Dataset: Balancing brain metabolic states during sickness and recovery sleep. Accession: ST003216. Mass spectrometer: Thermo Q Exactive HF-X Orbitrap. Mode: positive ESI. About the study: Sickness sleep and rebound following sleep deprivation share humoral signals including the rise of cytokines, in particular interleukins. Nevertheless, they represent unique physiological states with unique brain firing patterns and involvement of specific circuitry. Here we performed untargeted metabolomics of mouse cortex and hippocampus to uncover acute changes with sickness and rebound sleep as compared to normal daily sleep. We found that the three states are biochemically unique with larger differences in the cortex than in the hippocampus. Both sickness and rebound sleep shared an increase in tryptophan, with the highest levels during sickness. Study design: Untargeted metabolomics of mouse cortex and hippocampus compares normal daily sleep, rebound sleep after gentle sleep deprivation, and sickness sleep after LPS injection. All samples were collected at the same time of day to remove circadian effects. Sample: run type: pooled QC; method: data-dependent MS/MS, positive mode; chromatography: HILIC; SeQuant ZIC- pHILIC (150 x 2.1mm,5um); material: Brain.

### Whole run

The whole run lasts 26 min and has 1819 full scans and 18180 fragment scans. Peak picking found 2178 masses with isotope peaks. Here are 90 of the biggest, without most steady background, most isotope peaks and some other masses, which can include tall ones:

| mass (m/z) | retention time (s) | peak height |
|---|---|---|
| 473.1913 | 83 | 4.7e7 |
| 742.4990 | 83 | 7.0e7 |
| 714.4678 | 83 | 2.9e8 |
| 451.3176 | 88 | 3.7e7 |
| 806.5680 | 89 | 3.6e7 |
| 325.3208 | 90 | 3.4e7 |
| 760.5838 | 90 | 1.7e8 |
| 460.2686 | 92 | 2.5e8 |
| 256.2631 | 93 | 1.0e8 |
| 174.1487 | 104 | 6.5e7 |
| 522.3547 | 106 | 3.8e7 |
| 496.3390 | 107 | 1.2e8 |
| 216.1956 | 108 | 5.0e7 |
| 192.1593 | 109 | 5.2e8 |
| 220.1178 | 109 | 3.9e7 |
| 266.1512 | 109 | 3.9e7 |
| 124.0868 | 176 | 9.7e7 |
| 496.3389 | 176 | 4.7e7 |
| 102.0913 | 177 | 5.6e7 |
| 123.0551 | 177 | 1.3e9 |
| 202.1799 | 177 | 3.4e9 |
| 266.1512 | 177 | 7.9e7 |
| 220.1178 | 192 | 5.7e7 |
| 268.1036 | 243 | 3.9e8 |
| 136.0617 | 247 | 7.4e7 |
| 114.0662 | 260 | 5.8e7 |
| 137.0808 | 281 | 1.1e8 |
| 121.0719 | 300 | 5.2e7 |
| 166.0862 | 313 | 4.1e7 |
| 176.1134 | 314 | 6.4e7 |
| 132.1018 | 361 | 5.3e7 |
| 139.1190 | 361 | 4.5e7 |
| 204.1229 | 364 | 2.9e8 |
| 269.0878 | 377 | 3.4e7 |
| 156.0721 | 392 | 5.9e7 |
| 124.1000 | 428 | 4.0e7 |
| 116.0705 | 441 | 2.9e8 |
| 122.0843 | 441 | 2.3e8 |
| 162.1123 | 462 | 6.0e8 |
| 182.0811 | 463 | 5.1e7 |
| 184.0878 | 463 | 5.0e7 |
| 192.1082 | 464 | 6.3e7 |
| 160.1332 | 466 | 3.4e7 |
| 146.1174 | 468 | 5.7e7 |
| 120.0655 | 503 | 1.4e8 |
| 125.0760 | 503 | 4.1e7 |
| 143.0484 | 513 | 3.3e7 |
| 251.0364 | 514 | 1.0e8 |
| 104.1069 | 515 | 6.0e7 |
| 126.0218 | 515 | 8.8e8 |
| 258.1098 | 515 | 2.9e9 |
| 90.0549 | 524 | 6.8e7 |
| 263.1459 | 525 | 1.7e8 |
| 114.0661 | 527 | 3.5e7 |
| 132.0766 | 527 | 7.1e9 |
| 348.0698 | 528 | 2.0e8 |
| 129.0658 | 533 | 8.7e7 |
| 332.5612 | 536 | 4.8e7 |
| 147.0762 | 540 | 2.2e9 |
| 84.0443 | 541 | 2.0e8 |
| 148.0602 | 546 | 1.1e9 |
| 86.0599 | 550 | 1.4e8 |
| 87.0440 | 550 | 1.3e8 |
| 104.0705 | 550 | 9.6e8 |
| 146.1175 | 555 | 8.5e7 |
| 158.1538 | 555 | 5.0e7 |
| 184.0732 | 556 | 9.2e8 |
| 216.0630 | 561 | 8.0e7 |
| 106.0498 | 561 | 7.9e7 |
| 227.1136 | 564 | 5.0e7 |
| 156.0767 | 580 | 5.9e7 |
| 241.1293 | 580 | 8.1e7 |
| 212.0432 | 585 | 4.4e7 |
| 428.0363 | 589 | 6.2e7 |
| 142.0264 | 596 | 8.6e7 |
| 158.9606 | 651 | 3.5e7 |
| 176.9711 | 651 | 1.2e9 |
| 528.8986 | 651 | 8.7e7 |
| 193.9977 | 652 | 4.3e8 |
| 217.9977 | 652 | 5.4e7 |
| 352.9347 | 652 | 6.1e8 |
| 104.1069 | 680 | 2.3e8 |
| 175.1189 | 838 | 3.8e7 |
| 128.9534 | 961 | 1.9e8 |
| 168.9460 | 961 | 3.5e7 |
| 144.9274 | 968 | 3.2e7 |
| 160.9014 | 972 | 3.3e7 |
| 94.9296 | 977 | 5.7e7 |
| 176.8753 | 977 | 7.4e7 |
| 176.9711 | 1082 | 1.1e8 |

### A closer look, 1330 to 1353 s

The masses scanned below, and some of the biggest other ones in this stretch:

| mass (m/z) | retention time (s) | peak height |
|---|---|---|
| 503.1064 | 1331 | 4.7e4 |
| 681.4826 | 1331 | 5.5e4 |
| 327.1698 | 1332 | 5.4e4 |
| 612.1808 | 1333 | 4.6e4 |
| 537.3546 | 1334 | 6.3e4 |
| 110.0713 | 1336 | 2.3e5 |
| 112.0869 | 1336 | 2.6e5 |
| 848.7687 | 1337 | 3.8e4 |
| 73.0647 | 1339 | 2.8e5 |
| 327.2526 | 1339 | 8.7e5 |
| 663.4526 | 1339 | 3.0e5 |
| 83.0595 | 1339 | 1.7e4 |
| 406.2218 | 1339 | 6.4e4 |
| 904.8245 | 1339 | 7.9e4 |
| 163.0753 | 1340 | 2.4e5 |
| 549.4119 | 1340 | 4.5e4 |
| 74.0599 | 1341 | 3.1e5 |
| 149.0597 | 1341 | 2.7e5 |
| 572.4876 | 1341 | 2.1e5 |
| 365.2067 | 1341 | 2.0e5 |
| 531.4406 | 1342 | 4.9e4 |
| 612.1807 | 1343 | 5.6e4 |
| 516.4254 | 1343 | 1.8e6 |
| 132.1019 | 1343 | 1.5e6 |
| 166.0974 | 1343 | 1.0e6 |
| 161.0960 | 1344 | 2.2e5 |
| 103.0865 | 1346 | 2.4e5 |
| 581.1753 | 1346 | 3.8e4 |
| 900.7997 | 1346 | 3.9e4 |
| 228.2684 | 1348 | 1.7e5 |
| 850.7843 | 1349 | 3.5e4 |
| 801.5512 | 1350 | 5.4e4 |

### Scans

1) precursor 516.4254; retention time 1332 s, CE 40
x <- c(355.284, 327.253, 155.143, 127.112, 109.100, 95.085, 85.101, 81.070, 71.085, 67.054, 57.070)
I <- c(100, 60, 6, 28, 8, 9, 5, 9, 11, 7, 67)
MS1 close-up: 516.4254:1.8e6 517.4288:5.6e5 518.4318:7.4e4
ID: Likely formula C29H54O6 ([M+NH4]+, ion C29H58NO6+). Likely class: Glycerolipids.
Peak assignments:
  m/z 355.284 C21H39O4+
  m/z 327.253 C19H35O4+
  m/z 155.143 C10H19O+
  m/z 127.112 C8H15O+
  m/z 109.100 C8H13+
  m/z 95.085 C7H11+
  m/z 85.101 C6H13+
  m/z 81.070 C6H9+
  m/z 71.085 C5H11+
  m/z 67.054 C5H7+
  m/z 57.070 C4H9+

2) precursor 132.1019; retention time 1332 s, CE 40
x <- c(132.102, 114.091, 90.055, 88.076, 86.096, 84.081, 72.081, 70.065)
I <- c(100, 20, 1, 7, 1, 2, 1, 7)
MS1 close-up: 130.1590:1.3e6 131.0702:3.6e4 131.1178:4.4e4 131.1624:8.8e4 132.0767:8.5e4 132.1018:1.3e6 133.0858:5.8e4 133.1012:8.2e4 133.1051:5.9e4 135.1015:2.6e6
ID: Tentative: 4-(2-Hydroxyethyl)morpholine (C6H13NO2, [M+H]+), OCCN1CCOCC1, or a close isomer.
Peak assignments:
  m/z 132.102 C6H14NO2+ (precursor)
  m/z 114.091 C6H12NO+
  m/z 88.076 C4H10NO+
  m/z 86.096 C5H12N+
  m/z 84.081 C5H10N+
  m/z 70.065 C4H8N+

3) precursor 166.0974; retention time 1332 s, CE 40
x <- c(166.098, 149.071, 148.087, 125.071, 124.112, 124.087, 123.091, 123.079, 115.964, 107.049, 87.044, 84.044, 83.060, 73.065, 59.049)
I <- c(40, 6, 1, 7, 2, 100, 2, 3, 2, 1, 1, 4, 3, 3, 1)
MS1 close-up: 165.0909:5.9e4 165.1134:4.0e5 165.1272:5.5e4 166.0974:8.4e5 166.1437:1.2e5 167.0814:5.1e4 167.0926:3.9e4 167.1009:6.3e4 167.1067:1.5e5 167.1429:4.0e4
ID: The ion is C8H12N3O+. Likely class: Organonitrogen compounds.
Peak assignments:
  m/z 166.098 C8H12N3O+ (precursor)
  m/z 149.071 C8H9N2O+
  m/z 125.071 C6H9N2O+
  m/z 124.087 C6H10N3+

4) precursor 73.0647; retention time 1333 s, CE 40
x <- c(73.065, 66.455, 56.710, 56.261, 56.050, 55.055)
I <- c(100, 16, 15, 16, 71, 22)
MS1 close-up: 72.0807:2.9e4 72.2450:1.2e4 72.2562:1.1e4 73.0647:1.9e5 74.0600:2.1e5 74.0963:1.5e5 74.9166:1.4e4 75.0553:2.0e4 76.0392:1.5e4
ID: Likely formula C4H8O ([M+H]+, ion C4H9O+).

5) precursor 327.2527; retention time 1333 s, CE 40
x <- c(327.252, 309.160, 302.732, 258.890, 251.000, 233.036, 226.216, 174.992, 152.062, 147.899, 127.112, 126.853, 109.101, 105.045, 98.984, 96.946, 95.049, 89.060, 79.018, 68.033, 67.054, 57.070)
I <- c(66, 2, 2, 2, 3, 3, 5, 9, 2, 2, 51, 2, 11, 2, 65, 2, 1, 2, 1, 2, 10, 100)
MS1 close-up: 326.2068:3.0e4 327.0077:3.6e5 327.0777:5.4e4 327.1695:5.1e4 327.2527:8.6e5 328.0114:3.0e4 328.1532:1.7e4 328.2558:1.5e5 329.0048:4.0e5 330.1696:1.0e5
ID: The ion is C19H35O4+. May be an in-source fragment.
Peak assignments:
  m/z 327.252 C19H35O4+ (precursor)
  m/z 127.112 C8H15O+
  m/z 109.101 C8H13+
  m/z 67.054 C5H7+
  m/z 57.070 C4H9+

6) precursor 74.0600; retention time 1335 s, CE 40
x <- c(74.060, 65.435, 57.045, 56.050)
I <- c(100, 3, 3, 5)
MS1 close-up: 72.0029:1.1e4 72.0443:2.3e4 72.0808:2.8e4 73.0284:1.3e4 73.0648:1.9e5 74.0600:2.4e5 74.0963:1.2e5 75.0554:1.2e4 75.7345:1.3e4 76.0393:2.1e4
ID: Likely formula C3H7NO ([M+H]+, ion C3H8NO+).

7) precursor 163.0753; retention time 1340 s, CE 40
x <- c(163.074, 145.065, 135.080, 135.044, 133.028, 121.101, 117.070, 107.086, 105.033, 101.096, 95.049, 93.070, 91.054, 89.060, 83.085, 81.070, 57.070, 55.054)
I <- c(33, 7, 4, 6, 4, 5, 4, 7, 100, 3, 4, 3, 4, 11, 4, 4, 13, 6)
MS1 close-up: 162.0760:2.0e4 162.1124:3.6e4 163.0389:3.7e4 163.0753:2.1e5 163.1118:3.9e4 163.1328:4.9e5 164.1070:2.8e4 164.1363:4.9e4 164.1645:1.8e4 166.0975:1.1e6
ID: The ion is C10H11O2+.
Peak assignments:
  m/z 163.074 C10H11O2+ (precursor)
  m/z 145.065 C10H9O+
  m/z 135.080 C9H11O+
  m/z 135.044 C8H7O2+
  m/z 117.070 C9H9+
  m/z 107.086 C8H11+
  m/z 105.033 C7H5O+
  m/z 91.054 C7H7+
  m/z 81.070 C6H9+
  m/z 55.054 C4H7+
Possible structures for C10H10O2 [M+H]+ (probability):
  0.20 Allyl benzoate, C=CCOC(=O)c1ccccc1
  0.10 Benzoylacetone, CC(=O)CC(=O)c1ccccc1
  0.06 cyclopropyl benzoate, O=C(OC1CC1)c1ccccc1
  0.64 not listed

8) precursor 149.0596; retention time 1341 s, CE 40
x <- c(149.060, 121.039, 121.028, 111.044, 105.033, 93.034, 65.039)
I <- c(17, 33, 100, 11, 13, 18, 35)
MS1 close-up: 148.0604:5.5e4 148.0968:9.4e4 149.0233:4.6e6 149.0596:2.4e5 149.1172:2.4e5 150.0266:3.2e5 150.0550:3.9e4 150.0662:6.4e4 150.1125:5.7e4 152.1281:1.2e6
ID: The ion is C9H9O2+.
Peak assignments:
  m/z 149.060 C9H9O2+ (precursor)
  m/z 121.028 C7H5O2+
  m/z 111.044 C6H7O2+
  m/z 105.033 C7H5O+
  m/z 93.034 C6H5O+
  m/z 65.039 C5H5+
Possible structures for C9H10O3 [M+H-H2O]+ (probability):
  0.20 Ethyl salicylate, CCOC(=O)c1ccccc1O
  0.03 2-Ethoxybenzoic acid, CCOc1ccccc1C(=O)O
  0.77 not listed

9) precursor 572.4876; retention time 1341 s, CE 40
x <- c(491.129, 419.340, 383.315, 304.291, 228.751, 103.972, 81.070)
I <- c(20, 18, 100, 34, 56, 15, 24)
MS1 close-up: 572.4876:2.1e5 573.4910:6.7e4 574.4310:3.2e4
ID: Level 3: TG 30:0 | C33H62O6 | [M+NH4]+.
Peak assignments:
  m/z 383.315 C23H43O4+
  m/z 81.070 C6H9+

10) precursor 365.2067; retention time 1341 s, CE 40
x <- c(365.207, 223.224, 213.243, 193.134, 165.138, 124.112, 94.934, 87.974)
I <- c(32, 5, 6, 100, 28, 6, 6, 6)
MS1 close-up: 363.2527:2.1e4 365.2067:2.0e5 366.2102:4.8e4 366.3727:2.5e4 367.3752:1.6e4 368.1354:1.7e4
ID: Formula candidates: C19H29N2O5+ 0.79. Top candidate: [M+H]+ of C19H28N2O5. If C19H29N2O5+: fragments: 193.134 C11H17N2O+, 165.138 C10H17N2+, 124.112 C8H14N+.

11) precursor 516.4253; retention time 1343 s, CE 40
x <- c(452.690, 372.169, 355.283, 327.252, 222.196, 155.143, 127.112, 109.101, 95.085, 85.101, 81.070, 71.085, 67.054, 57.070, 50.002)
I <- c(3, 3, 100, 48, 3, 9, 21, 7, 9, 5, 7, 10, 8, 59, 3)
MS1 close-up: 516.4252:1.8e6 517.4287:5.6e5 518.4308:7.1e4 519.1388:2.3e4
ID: Likely formula C29H54O6 ([M+NH4]+, ion C29H58NO6+). Likely class: Glycerolipids.
Peak assignments:
  m/z 355.283 C21H39O4+
  m/z 327.252 C19H35O4+
  m/z 155.143 C10H19O+
  m/z 127.112 C8H15O+
  m/z 109.101 C8H13+
  m/z 95.085 C7H11+
  m/z 85.101 C6H13+
  m/z 81.070 C6H9+
  m/z 71.085 C5H11+
  m/z 67.054 C5H7+
  m/z 57.070 C4H9+

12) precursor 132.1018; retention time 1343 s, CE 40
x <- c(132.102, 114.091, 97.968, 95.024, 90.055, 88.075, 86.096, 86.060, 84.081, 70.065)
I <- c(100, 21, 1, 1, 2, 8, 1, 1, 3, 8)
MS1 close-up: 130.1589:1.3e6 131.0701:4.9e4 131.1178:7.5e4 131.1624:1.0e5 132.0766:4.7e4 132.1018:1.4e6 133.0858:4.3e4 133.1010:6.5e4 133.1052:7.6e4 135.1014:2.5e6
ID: Tentative: 4-(2-Hydroxyethyl)morpholine (C6H13NO2, [M+H]+), OCCN1CCOCC1, or a close isomer.
Peak assignments:
  m/z 132.102 C6H14NO2+ (precursor)
  m/z 114.091 C6H12NO+
  m/z 88.075 C4H10NO+
  m/z 86.096 C5H12N+
  m/z 84.081 C5H10N+
  m/z 70.065 C4H8N+

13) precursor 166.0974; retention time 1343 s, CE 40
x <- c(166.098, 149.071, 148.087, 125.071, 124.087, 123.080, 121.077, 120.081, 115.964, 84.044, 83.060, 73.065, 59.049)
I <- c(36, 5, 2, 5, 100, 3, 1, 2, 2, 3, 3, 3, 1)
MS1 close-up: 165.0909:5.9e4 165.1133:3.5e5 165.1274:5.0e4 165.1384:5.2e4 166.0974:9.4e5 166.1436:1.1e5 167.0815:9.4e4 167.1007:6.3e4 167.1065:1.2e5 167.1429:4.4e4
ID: The ion is C8H12N3O+.
Peak assignments:
  m/z 166.098 C8H12N3O+ (precursor)
  m/z 149.071 C8H9N2O+
  m/z 125.071 C6H9N2O+
  m/z 124.087 C6H10N3+

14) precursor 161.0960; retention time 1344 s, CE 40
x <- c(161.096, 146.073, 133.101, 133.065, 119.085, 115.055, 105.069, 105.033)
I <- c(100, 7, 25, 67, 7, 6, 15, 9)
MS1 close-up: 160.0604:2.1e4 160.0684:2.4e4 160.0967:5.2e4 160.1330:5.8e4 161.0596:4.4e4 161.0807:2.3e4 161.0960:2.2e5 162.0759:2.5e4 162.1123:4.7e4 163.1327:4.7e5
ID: The ion is C11H13O+. May be an in-source fragment.
Peak assignments:
  m/z 161.096 C11H13O+ (precursor)
  m/z 146.073 C10H10O+•
  m/z 133.101 C10H13+
  m/z 133.065 C9H9O+
  m/z 119.085 C9H11+
  m/z 115.055 C9H7+
  m/z 105.069 C8H9+
  m/z 105.033 C7H5O+

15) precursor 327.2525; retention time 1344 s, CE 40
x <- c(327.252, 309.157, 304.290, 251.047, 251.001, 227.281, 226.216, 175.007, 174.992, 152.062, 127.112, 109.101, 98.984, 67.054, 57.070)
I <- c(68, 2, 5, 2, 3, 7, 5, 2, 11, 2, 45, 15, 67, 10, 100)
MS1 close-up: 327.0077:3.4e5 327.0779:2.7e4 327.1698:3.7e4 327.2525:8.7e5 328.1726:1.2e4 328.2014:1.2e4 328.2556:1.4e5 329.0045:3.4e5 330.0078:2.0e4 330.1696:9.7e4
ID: The ion is C19H35O4+. May be an in-source fragment.
Peak assignments:
  m/z 327.252 C19H35O4+ (precursor)
  m/z 127.112 C8H15O+
  m/z 109.101 C8H13+
  m/z 67.054 C5H7+
  m/z 57.070 C4H9+

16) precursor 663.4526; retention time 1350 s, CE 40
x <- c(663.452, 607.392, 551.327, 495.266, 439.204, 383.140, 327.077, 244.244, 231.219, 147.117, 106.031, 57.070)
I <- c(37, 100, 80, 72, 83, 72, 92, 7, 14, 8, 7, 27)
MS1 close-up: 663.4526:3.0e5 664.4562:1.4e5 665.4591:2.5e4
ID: Formula only (level 4): C42H63O4P, [M+H]+.
Peak assignments:
  m/z 663.452 C42H64O4P+ (precursor)
  m/z 607.392 C38H56O4P+
  m/z 551.327 C34H48O4P+
  m/z 495.266 C30H40O4P+
  m/z 439.204 C26H32O4P+
  m/z 383.140 C22H24O4P+
  m/z 327.077 C18H16O4P+
  m/z 147.117 C11H15+
  m/z 57.070 C4H9+

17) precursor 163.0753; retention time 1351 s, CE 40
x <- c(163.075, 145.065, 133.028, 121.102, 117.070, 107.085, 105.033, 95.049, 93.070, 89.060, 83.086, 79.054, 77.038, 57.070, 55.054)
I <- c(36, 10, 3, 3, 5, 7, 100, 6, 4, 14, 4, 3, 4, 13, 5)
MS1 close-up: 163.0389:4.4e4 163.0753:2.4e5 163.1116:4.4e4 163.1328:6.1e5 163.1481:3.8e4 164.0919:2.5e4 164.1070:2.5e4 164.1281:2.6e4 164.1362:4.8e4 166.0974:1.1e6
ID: The ion is C10H11O2+.
Peak assignments:
  m/z 163.075 C10H11O2+ (precursor)
  m/z 145.065 C10H9O+
  m/z 117.070 C9H9+
  m/z 107.085 C8H11+
  m/z 105.033 C7H5O+
  m/z 95.049 C6H7O+
  m/z 55.054 C4H7+
Possible structures for C10H10O2 [M+H]+ (probability):
  0.19 Benzoylacetone, CC(=O)CC(=O)c1ccccc1
  0.81 not listed

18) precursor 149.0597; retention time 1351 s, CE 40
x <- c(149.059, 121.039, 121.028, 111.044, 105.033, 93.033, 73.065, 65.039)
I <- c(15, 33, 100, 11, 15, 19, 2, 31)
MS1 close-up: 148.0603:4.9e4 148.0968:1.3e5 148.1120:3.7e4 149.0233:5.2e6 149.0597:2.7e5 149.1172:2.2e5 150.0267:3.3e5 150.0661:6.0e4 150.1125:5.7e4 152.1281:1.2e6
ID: The ion is C9H9O2+.
Peak assignments:
  m/z 149.059 C9H9O2+ (precursor)
  m/z 121.028 C7H5O2+
  m/z 111.044 C6H7O2+
  m/z 105.033 C7H5O+
  m/z 93.033 C6H5O+
  m/z 65.039 C5H5+
Possible structures for C9H10O3 [M+H-H2O]+ (probability):
  0.20 Ethyl salicylate, CCOC(=O)c1ccccc1O
  0.03 2-Ethoxybenzoic acid, CCOc1ccccc1C(=O)O
  0.77 not listed

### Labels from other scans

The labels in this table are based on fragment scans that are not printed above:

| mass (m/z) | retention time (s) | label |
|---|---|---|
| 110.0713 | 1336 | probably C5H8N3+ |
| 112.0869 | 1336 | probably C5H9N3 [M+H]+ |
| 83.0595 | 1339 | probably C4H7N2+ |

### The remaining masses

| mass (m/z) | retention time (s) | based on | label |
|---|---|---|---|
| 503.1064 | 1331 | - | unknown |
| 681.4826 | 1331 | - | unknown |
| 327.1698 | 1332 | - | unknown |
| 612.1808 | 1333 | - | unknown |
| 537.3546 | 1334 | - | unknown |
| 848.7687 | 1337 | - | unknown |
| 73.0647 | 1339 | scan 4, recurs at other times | probably C4H8O [M+H]+ (perhaps background, or a peak's tail) |
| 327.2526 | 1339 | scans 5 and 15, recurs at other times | probably C19H35O4+ (perhaps background, or a peak's tail) |
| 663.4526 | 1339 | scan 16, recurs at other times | probably C42H63O4P [M+H]+ (perhaps background, or a peak's tail) |
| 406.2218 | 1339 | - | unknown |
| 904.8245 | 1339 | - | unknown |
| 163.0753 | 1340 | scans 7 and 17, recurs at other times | C10H11O2+ (perhaps background, or a peak's tail) |
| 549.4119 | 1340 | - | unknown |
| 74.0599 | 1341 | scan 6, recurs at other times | probably C3H7NO [M+H]+ (perhaps background, or a peak's tail) |
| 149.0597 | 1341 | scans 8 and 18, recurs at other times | C9H9O2+ (perhaps background, or a peak's tail) |
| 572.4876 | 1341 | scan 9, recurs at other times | TG 30:0, C33H62O6 [M+NH4]+ (perhaps background, or a peak's tail) |
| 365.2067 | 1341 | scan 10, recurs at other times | unknown (perhaps background, or a peak's tail) |
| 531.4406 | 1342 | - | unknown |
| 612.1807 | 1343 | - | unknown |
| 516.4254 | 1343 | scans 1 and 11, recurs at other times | probably C29H54O6 [M+NH4]+ (perhaps background, or a peak's tail) |
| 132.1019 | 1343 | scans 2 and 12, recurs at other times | tentatively 4-(2-Hydroxyethyl)morpholine or an isomer, C6H13NO2 [M+H]+, usually a lab contaminant (perhaps background, or a peak's tail) |
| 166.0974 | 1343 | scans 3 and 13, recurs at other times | C8H12N3O+ (perhaps background, or a peak's tail) |
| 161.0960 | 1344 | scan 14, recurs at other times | C11H13O+ (perhaps background, or a peak's tail) |
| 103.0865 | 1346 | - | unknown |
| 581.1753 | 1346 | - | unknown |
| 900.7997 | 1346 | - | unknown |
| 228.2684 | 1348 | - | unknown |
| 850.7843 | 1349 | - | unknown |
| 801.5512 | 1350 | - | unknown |